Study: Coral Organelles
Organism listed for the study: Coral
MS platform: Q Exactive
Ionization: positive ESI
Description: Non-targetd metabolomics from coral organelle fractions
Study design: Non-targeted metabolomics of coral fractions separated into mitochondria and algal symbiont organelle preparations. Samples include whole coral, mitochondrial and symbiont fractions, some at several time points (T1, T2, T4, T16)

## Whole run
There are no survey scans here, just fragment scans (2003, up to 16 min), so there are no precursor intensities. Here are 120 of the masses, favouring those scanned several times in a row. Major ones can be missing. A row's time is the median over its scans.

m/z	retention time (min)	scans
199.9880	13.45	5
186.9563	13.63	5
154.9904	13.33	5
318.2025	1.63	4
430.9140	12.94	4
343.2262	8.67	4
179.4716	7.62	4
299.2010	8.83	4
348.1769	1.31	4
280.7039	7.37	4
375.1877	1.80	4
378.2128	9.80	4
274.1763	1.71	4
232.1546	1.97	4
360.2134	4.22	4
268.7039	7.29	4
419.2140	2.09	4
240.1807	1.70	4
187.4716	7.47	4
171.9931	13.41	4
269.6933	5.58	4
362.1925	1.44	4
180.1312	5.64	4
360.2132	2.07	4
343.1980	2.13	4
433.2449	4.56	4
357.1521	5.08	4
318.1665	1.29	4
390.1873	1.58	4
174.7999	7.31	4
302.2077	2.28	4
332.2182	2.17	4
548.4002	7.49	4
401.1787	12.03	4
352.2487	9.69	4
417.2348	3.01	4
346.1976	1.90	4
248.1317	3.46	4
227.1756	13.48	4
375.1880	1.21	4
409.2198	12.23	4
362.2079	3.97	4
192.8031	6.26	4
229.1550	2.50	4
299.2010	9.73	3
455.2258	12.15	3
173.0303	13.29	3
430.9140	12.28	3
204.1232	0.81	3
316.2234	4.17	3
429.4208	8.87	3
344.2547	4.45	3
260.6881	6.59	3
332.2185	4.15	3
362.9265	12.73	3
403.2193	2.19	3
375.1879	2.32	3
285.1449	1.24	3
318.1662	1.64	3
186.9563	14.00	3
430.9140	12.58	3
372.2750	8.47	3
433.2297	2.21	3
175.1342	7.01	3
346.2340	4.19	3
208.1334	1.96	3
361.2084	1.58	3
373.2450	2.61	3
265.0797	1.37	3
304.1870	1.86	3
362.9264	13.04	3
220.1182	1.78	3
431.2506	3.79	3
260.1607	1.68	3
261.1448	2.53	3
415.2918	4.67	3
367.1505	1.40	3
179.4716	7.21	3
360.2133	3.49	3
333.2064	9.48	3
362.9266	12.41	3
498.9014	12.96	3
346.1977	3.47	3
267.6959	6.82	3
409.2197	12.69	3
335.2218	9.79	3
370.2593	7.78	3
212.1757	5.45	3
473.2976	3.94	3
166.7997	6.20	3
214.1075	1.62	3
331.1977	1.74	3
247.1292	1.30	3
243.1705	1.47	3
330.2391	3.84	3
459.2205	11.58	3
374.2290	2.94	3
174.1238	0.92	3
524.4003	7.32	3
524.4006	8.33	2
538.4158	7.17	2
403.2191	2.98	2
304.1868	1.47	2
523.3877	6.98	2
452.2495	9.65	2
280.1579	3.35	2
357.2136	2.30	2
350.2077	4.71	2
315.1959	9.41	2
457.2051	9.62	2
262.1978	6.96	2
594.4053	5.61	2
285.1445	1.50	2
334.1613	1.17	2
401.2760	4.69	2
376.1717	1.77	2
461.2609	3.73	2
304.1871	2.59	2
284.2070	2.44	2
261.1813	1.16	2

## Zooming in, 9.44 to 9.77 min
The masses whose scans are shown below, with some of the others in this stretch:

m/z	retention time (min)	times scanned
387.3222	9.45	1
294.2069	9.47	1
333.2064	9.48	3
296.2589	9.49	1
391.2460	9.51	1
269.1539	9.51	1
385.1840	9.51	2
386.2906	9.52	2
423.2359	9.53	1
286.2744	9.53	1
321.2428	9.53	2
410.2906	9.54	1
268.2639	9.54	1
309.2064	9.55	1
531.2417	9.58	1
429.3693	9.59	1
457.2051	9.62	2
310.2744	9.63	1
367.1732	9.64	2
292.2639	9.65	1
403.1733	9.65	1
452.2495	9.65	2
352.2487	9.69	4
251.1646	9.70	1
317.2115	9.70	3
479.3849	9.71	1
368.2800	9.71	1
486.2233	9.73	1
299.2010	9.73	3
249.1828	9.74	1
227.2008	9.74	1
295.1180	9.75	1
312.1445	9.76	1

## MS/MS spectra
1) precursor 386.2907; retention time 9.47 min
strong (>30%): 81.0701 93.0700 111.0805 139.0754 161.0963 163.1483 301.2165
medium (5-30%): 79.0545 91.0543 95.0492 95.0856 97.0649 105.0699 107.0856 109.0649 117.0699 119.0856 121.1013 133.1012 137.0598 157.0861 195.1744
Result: C21H40NO5+; most likely C21H36O5 as [M+NH4]+. No structure assigned. Class: Fatty Acyls.
Peak assignments: 79.0545: C6H7+; 81.0701: C6H9+; 91.0543: C7H7+; 93.0700: C7H9+; 95.0492: C6H7O+; 95.0856: C7H11+; 97.0649: C6H9O+; 105.0699: C8H9+; 107.0856: C8H11+; 109.0649: C7H9O+; 111.0805: C7H11O+; 117.0699: C9H9+; 119.0856: C9H11+; 121.1013: C9H13+; 133.1012: C10H13+; 137.0598: C8H9O2+; 139.0754: C8H11O2+; 157.0861: C8H13O3+; 161.0963: C11H13O+; 163.1483: C12H19+; 195.1744: C13H23O+ loss of C8H17NO4; 301.2165: C20H29O2+

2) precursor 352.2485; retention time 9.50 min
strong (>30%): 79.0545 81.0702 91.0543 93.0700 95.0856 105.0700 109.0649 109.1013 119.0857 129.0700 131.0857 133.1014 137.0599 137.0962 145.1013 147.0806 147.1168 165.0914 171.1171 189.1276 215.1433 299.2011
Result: C20H34NO4+; most likely C20H30O4 as [M+NH4]+. No structure assigned.
Peak assignments: 79.0545: C6H7+; 81.0702: C6H9+; 91.0543: C7H7+; 93.0700: C7H9+; 95.0856: C7H11+; 105.0700: C8H9+; 109.0649: C7H9O+; 109.1013: C8H13+; 119.0857: C9H11+; 129.0700: C10H9+; 131.0857: C10H11+; 133.1014: C10H13+; 137.0599: C8H9O2+; 137.0962: C9H13O+; 145.1013: C11H13+; 147.0806: C10H11O+; 147.1168: C11H15+; 165.0914: C10H13O2+ loss of C10H21NO2; 171.1171: C13H15+; 189.1276: C13H17O+ loss of C7H17NO3; 299.2011: C20H27O2+ loss of 2 H2O + NH3

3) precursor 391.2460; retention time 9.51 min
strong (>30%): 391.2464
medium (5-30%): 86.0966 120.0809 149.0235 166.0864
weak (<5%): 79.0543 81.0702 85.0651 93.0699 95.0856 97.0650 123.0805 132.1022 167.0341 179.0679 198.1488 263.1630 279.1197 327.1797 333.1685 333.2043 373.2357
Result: Appears at about the same time as scan 1, and the two masses fit one molecule, C21H36O5, as [M+NH4]+ there and [M+Na]+ here. From this scan alone: Small ions: 166.0864 C9H12NO2+, 132.1022 C6H14NO2+, 120.0809 C8H10N+, 86.0966 C5H12N+. Often a marker: 120.0809 (phenylalanine immonium), 86.0966 (leucine or isoleucine immonium); isomers are possible. No formula scored well. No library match.

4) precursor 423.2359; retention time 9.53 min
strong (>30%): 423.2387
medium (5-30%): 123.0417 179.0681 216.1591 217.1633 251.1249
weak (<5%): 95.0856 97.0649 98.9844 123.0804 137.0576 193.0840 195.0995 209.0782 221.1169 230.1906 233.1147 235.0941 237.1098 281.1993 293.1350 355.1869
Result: Small ions: 123.0804 C8H11O+, 97.0649 C6H9O+, 95.0856 C7H11+. No formula scored well. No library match.

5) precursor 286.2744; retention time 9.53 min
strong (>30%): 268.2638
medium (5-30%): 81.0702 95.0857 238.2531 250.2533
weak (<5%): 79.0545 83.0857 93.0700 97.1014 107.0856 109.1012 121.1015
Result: C17H36NO2+; most likely C17H35NO2 as [M+H]+. No structure assigned. Class: Organooxygen compounds.
Peak assignments: 81.0702: C6H9+; 83.0857: C6H11+; 95.0857: C7H11+; 238.2531: C16H32N+ loss of CH4O2; 250.2533: C17H32N+ loss of 2 H2O; 268.2638: C17H34NO+ loss of H2O

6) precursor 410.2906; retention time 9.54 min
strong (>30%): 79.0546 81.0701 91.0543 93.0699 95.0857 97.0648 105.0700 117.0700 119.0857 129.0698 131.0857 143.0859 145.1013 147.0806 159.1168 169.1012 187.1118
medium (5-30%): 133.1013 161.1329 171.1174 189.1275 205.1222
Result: Composition C23H40NO5+; not identified further.
Peak assignments: 79.0546: C6H7+; 81.0701: C6H9+; 91.0543: C7H7+; 93.0699: C7H9+; 95.0857: C7H11+; 97.0648: C6H9O+; 105.0700: C8H9+; 117.0700: C9H9+; 119.0857: C9H11+; 129.0698: C10H9+; 131.0857: C10H11+; 133.1013: C10H13+; 143.0859: C11H11+; 145.1013: C11H13+; 147.0806: C10H11O+; 159.1168: C12H15+; 161.1329: C12H17+; 169.1012: C13H13+; 171.1174: C13H15+; 187.1118: C13H15O+; 189.1275: C13H17O+; 205.1222: C13H17O2+

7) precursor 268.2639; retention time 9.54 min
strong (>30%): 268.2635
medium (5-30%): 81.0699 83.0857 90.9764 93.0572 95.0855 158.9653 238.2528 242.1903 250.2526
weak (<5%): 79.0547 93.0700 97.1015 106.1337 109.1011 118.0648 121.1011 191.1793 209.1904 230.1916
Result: Appears at about the same time as scan 5, and together they fit one molecule, C17H35NO2, as [M+H]+ there and [M+H-H2O]+ here. That would make the ion C17H34NO+.
Peak assignments: 79.0547: C6H7+; 81.0699: C6H9+ loss of C11H25NO; 83.0857: C6H11+ loss of C11H23NO; 93.0700: C7H9+; 95.0855: C7H11+ loss of C10H23NO; 97.1015: C7H13+ loss of C10H21NO; 109.1011: C8H13+ loss of C9H21NO; 121.1011: C9H13+; 191.1793: C14H23+; 209.1904: C14H25O+ loss of C3H9N; 238.2528: C16H32N+ loss of CH2O; 250.2526: C17H32N+ loss of H2O; 268.2635: precursor

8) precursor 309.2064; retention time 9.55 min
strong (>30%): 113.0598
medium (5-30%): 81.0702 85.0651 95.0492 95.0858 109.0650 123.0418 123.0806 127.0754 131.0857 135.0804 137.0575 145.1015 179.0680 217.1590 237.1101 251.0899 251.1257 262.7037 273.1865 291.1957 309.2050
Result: Composition C18H29O4+; not identified further.
Peak assignments: 81.0702: C6H9+; 85.0651: C5H9O+; 95.0492: C6H7O+; 95.0858: C7H11+; 109.0650: C7H9O+; 113.0598: C6H9O2+ loss of C12H20O2; 123.0806: C8H11O+ loss of C10H18O3; 127.0754: C7H11O2+ loss of C11H18O2; 131.0857: C10H11+ loss of C8H18O4; 135.0804: C9H11O+ loss of C9H18O3; 145.1015: C11H13+ loss of C7H16O4; 217.1590: C15H21O+ loss of C3H8O3; 291.1957: C18H27O3+ loss of H2O; 309.2050: precursor

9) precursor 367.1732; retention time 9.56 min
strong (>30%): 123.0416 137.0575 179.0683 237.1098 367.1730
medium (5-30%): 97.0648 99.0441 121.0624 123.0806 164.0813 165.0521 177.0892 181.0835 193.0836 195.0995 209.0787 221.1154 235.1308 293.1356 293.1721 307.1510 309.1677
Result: C17H28NaO7+; most likely C17H28O7 as [M+Na]+. No structure assigned.
Peak assignments: 97.0648: C6H9O+; 99.0441: C5H7O2+; 121.0624: C6H10NaO+; 123.0416: C5H8NaO2+; 123.0806: C8H11O+; 137.0575: C6H10NaO2+; 165.0521: C7H10NaO3+; 177.0892: C9H14NaO2+ loss of C8H14O5; 179.0683: C8H12NaO3+ loss of C9H16O4; 181.0835: C8H14NaO3+ loss of C9H14O4; 193.0836: C9H14NaO3+ loss of C8H14O4; 195.0995: C9H16NaO3+ loss of C8H12O4; 209.0787: C9H14NaO4+ loss of C8H14O3; 221.1154: C11H18NaO3+ loss of C6H10O4; 235.1308: C12H20NaO3+ loss of C5H8O4; 237.1098: C11H18NaO4+ loss of C6H10O3; 293.1356: C14H22NaO5+ loss of C3H6O2; 293.1721: C15H26NaO4+ loss of C2H2O3; 307.1510: C15H24NaO5+ loss of C2H4O2; 309.1677: C15H26NaO5+ loss of C2H2O2; 367.1730: precursor

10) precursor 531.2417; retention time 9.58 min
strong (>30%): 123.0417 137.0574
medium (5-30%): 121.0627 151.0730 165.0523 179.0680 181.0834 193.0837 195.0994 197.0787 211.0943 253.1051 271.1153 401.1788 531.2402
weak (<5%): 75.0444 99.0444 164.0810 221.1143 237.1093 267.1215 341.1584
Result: Candidate ion formulas, none certain: C23H40NaO12+ 0.21. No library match.

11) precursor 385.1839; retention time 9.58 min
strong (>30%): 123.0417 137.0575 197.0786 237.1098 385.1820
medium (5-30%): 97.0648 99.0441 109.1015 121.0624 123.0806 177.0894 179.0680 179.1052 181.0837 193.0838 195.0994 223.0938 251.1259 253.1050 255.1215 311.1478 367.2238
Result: Tentative composition C17H30NaO8+.
Peak assignments: 97.0648: C6H9O+; 99.0441: C5H7O2+; 109.1015: C8H13+; 121.0624: C6H10NaO+; 123.0417: C5H8NaO2+; 123.0806: C8H11O+; 137.0575: C6H10NaO2+; 177.0894: C9H14NaO2+; 179.0680: C8H12NaO3+; 179.1052: C9H16NaO2+; 181.0837: C8H14NaO3+; 193.0838: C9H14NaO3+ loss of C8H16O5; 195.0994: C9H16NaO3+ loss of C8H14O5; 197.0786: C8H14NaO4+ loss of C9H16O4; 223.0938: C10H16NaO4+ loss of C7H14O4; 237.1098: C11H18NaO4+ loss of C6H12O4; 251.1259: C12H20NaO4+ loss of C5H10O4; 253.1050: C11H18NaO5+ loss of C6H12O3; 255.1215: C11H20NaO5+ loss of C6H10O3; 385.1820: precursor

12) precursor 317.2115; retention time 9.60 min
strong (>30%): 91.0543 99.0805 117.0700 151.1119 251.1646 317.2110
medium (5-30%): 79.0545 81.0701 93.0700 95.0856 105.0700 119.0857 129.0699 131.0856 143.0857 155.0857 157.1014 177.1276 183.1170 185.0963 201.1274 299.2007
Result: Composition C20H29O3+; not identified further.
Peak assignments: 79.0545: C6H7+; 81.0701: C6H9+; 91.0543: C7H7+; 93.0700: C7H9+; 95.0856: C7H11+; 99.0805: C6H11O+; 105.0700: C8H9+; 117.0700: C9H9+; 119.0857: C9H11+ loss of C11H18O3; 129.0699: C10H9+ loss of C10H20O3; 131.0856: C10H11+ loss of C10H18O3; 143.0857: C11H11+ loss of C9H18O3; 151.1119: C10H15O+ loss of C10H14O2; 155.0857: C12H11+ loss of C8H18O3; 157.1014: C12H13+ loss of C8H16O3; 177.1276: C12H17O+ loss of C8H12O2; 183.1170: C14H15+ loss of C6H14O3; 185.0963: C13H13O+ loss of C7H16O2; 201.1274: C14H17O+ loss of C6H12O2; 251.1646: C15H23O3+ loss of C5H6; 299.2007: C20H27O2+ loss of H2O; 317.2110: precursor

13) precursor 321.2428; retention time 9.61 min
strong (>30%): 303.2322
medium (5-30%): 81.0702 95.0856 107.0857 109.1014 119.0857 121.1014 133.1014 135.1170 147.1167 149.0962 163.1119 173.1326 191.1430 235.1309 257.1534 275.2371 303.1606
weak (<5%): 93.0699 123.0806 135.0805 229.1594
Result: [M+H]+ of C20H32O3; a weak lead is 12,15-Epoxy-13,14-dimethyloctadeca-12,14,16-trienoic acid, CC=Cc1oc(CCCCCCCCCCC(=O)O)c(C)c1C or something close to it.
Peak assignments: 81.0702: C6H9+; 93.0699: C7H9+; 95.0856: C7H11+; 107.0857: C8H11+; 109.1014: C8H13+; 119.0857: C9H11+; 121.1014: C9H13+; 123.0806: C8H11O+ loss of C12H22O2; 133.1014: C10H13+ loss of C10H20O3; 135.0805: C9H11O+ loss of C11H22O2; 135.1170: C10H15+ loss of C10H18O3; 147.1167: C11H15+ loss of C9H18O3; 149.0962: C10H13O+ loss of C10H20O2; 163.1119: C11H15O+ loss of C9H18O2; 173.1326: C13H17+ loss of C7H16O3; 191.1430: C13H19O+ loss of C7H14O2; 275.2371: C19H31O+ loss of CH2O2; 303.2322: C20H31O2+ loss of H2O

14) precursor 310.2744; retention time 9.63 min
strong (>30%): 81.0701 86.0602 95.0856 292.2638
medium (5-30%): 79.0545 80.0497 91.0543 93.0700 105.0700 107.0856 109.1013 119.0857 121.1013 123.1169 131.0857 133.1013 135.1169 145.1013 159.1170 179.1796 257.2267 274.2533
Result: Composition C19H36NO2+; not identified further.
Peak assignments: 79.0545: C6H7+; 80.0497: C5H6N+; 81.0701: C6H9+; 86.0602: C4H8NO+; 91.0543: C7H7+; 93.0700: C7H9+; 95.0856: C7H11+; 105.0700: C8H9+; 107.0856: C8H11+; 109.1013: C8H13+; 119.0857: C9H11+; 121.1013: C9H13+ loss of C10H23NO2; 123.1169: C9H15+ loss of C10H21NO2; 131.0857: C10H11+; 133.1013: C10H13+; 135.1169: C10H15+ loss of C9H21NO2; 145.1013: C11H13+; 159.1170: C12H15+; 179.1796: C13H23+ loss of C6H13NO2; 257.2267: C19H29+ loss of 2 H2O + NH3; 274.2533: C19H32N+ loss of 2 H2O; 292.2638: C19H34NO+ loss of H2O

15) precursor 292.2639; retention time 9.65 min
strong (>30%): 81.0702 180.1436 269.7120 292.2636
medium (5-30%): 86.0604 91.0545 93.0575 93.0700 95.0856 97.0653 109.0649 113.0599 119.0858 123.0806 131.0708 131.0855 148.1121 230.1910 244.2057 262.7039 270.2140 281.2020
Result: Tentative composition C19H34NO+.
Peak assignments: 81.0702: C6H9+; 86.0604: C4H8NO+; 91.0545: C7H7+; 93.0575: C6H7N+•; 93.0700: C7H9+ loss of C12H25NO; 95.0856: C7H11+ loss of C12H23NO; 97.0653: C6H9O+ loss of C13H25N; 109.0649: C7H9O+ loss of C12H25N; 119.0858: C9H11+ loss of C10H23NO; 123.0806: C8H11O+ loss of C11H23N; 131.0855: C10H11+; 148.1121: C10H14N+ loss of C9H20O; 230.1910: C16H24N+; 244.2057: C17H26N+; 292.2636: precursor

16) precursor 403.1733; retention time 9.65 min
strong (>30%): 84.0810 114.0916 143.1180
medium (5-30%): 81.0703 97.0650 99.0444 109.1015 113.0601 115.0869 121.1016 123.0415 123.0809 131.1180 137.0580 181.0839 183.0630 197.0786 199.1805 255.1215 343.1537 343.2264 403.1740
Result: Small ions: 143.1180 C7H15N2O+, 131.1180 C6H15N2O+, 123.0809 C8H11O+, 121.1016 C9H13+, 115.0869 C5H11N2O+, 114.0916 C6H12NO+, 113.0601 C6H9O2+, 109.1015 C8H13+, 99.0444 C5H7O2+, 97.0650 C6H9O+, 84.0810 C5H10N+, 81.0703 C6H9+. Often a marker: 84.0810 (lysine or pipecolate immonium); isomers are possible. Candidate ion formulas, none certain: C18H23N6O5+ 0.16. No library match.

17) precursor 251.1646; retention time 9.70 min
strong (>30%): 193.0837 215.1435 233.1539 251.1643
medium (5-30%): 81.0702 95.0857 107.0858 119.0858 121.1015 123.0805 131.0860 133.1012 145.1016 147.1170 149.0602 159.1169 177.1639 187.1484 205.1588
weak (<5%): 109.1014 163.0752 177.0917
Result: C15H23O3+; most likely C15H22O3 as [M+H]+. No structure assigned. Class: Prenol lipids.
Peak assignments: 81.0702: C6H9+ loss of C9H14O3; 95.0857: C7H11+ loss of C8H12O3; 107.0858: C8H11+ loss of C7H12O3; 109.1014: C8H13+ loss of C7H10O3; 119.0858: C9H11+ loss of C6H12O3; 121.1015: C9H13+ loss of C6H10O3; 123.0805: C8H11O+ loss of C7H12O2; 131.0860: C10H11+ loss of C5H12O3; 133.1012: C10H13+ loss of C5H10O3; 145.1016: C11H13+ loss of C4H10O3; 147.1170: C11H15+ loss of C4H8O3; 149.0602: C9H9O2+ loss of C6H14O; 159.1169: C12H15+ loss of C3H8O3; 163.0752: C10H11O2+ loss of C5H12O; 177.0917: C11H13O2+ loss of C4H10O; 177.1639: C13H21+ loss of C2H2O3; 187.1484: C14H19+ loss of CH2O2 + H2O; 205.1588: C14H21O+ loss of CH2O2; 215.1435: C15H19O+ loss of 2 H2O; 233.1539: C15H21O2+ loss of H2O; 251.1643: precursor

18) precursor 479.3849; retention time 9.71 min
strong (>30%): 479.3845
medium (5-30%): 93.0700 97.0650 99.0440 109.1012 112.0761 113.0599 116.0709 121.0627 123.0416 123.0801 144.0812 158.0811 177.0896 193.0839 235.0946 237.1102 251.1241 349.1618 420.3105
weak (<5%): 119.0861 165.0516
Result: Tentative composition C28H51N2O4+.
Peak assignments: 93.0700: C7H9+; 97.0650: C6H9O+; 99.0440: C5H7O2+; 109.1012: C8H13+; 112.0761: C6H10NO+; 113.0599: C6H9O2+; 116.0709: C5H10NO2+; 119.0861: C9H11+; 123.0801: C8H11O+; 144.0812: C10H10N+; 158.0811: C7H12NO3+; 420.3105: C25H42NO4+ loss of C3H9N; 479.3845: precursor

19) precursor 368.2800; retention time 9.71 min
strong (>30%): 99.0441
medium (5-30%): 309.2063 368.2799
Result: Composition C21H38NO4+; not identified further.
Peak assignments: 99.0441: C5H7O2+; 309.2063: C18H29O4+ loss of C3H9N; 368.2799: precursor

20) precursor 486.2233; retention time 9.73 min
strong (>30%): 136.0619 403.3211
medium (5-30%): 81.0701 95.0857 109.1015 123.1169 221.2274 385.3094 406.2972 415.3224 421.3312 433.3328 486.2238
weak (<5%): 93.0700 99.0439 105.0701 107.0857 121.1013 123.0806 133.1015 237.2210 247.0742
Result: Small ions: 136.0619 C5H6N5+, 123.1169 C9H15+, 109.1015 C8H13+, 95.0857 C7H11+, 81.0701 C6H9+. Often a marker: 136.0619 (protonated adenine); isomers are possible. No formula scored well. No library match.

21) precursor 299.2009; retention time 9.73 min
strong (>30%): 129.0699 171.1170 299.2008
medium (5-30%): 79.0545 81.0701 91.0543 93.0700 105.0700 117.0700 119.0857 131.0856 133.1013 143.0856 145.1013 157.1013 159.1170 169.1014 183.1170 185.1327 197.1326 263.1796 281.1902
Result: Composition C20H27O2+; not identified further.
Peak assignments: 79.0545: C6H7+; 81.0701: C6H9+; 91.0543: C7H7+; 93.0700: C7H9+; 105.0700: C8H9+ loss of C12H18O2; 117.0700: C9H9+ loss of C11H18O2; 119.0857: C9H11+ loss of C11H16O2; 129.0699: C10H9+ loss of C10H18O2; 131.0856: C10H11+ loss of C10H16O2; 133.1013: C10H13+ loss of C10H14O2; 143.0856: C11H11+ loss of C9H16O2; 145.1013: C11H13+ loss of C9H14O2; 157.1013: C12H13+ loss of C8H14O2; 159.1170: C12H15+ loss of C8H12O2; 169.1014: C13H13+ loss of C7H14O2; 171.1170: C13H15+ loss of C7H12O2; 183.1170: C14H15+ loss of C6H12O2; 185.1327: C14H17+ loss of C6H10O2; 197.1326: C15H17+ loss of C5H10O2; 263.1796: C20H23+ loss of 2 H2O; 281.1902: C20H25O+ loss of H2O; 299.2008: precursor

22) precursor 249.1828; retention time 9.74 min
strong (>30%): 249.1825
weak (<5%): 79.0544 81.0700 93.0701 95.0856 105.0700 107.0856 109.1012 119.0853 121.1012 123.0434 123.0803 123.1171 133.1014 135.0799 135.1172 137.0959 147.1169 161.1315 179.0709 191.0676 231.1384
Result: C14H26NaO2+; most likely C14H26O2 as [M+Na]+. No structure assigned. This ion alone may not settle the call.
Peak assignments: 79.0544: C6H7+; 81.0700: C6H9+ loss of C8H17NaO2; 93.0701: C7H9+; 95.0856: C7H11+ loss of C7H15NaO2; 105.0700: C8H9+; 107.0856: C8H11+; 109.1012: C8H13+ loss of C6H13NaO2; 119.0853: C9H11+; 121.1012: C9H13+; 123.0803: C8H11O+; 123.1171: C9H15+ loss of C5H11NaO2; 133.1014: C10H13+; 135.1172: C10H15+; 137.0959: C9H13O+; 147.1169: C11H15+; 249.1825: precursor

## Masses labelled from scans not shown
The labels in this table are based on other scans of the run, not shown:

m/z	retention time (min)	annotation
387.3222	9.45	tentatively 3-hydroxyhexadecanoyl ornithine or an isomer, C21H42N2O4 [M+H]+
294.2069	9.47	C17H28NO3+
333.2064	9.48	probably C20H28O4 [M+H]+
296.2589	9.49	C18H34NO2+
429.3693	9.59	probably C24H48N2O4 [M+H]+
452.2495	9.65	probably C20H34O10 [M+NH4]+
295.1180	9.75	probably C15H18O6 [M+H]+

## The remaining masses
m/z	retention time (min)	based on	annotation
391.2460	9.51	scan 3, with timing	probably [M+Na]+ of the molecule that gives 386.2906 (C21H36O5)
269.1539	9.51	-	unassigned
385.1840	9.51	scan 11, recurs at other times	tentatively C17H30NaO8+ (perhaps background, or a peak's tail)
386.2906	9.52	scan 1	probably C21H36O5 [M+NH4]+
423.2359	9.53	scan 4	unassigned
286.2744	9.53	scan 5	probably C17H35NO2 [M+H]+
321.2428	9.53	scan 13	tentatively 12,15-Epoxy-13,14-dimethyloctadeca-12,14,16-trienoic acid or an isomer, C20H32O3 [M+H]+
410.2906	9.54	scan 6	C23H40NO5+
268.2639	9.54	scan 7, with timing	probably [M+H-H2O]+ of the molecule that gives 286.2744 (C17H35NO2)
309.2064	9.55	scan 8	C18H29O4+
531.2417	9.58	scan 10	unassigned
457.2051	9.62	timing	probably [M+Na]+ of the molecule that gives 452.2495 (C20H34O10)
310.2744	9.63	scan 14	C19H36NO2+
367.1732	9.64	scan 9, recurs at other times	probably C17H28O7 [M+Na]+ (perhaps background, or a peak's tail)
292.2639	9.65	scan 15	tentatively C19H34NO+
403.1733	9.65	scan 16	unassigned
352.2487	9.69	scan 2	probably C20H30O4 [M+NH4]+
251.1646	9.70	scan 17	probably C15H22O3 [M+H]+
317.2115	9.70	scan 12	C20H29O3+
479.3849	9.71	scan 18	tentatively C28H51N2O4+
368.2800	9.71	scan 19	C21H38NO4+
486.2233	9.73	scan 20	unassigned
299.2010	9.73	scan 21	C20H27O2+
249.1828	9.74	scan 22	probably C14H26O2 [M+Na]+
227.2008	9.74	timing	probably [M+H]+ of the molecule that gives 249.1828 (C14H26O2)
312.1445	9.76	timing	probably [M+NH4]+ of the molecule that gives 295.1180 (C15H18O6)

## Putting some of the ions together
- At 9.52 min, 2 masses probably come from one molecule, C21H36O5: 386.2906 [M+NH4]+ and 391.2460 [M+Na]+.
- At 9.53 min, 2 masses probably come from one molecule, C17H35NO2: 286.2744 [M+H]+ and 268.2639 [M+H-H2O]+.
- At 9.65 min, 2 masses probably come from one molecule, C20H34O10: 452.2495 [M+NH4]+ and 457.2051 [M+Na]+.
- At 9.74 min, 2 masses probably come from one molecule, C14H26O2: 249.1828 [M+Na]+ and 227.2008 [M+H]+.
- At 9.75 min, 2 masses probably come from one molecule, C15H18O6: 295.1180 [M+H]+ and 312.1445 [M+NH4]+.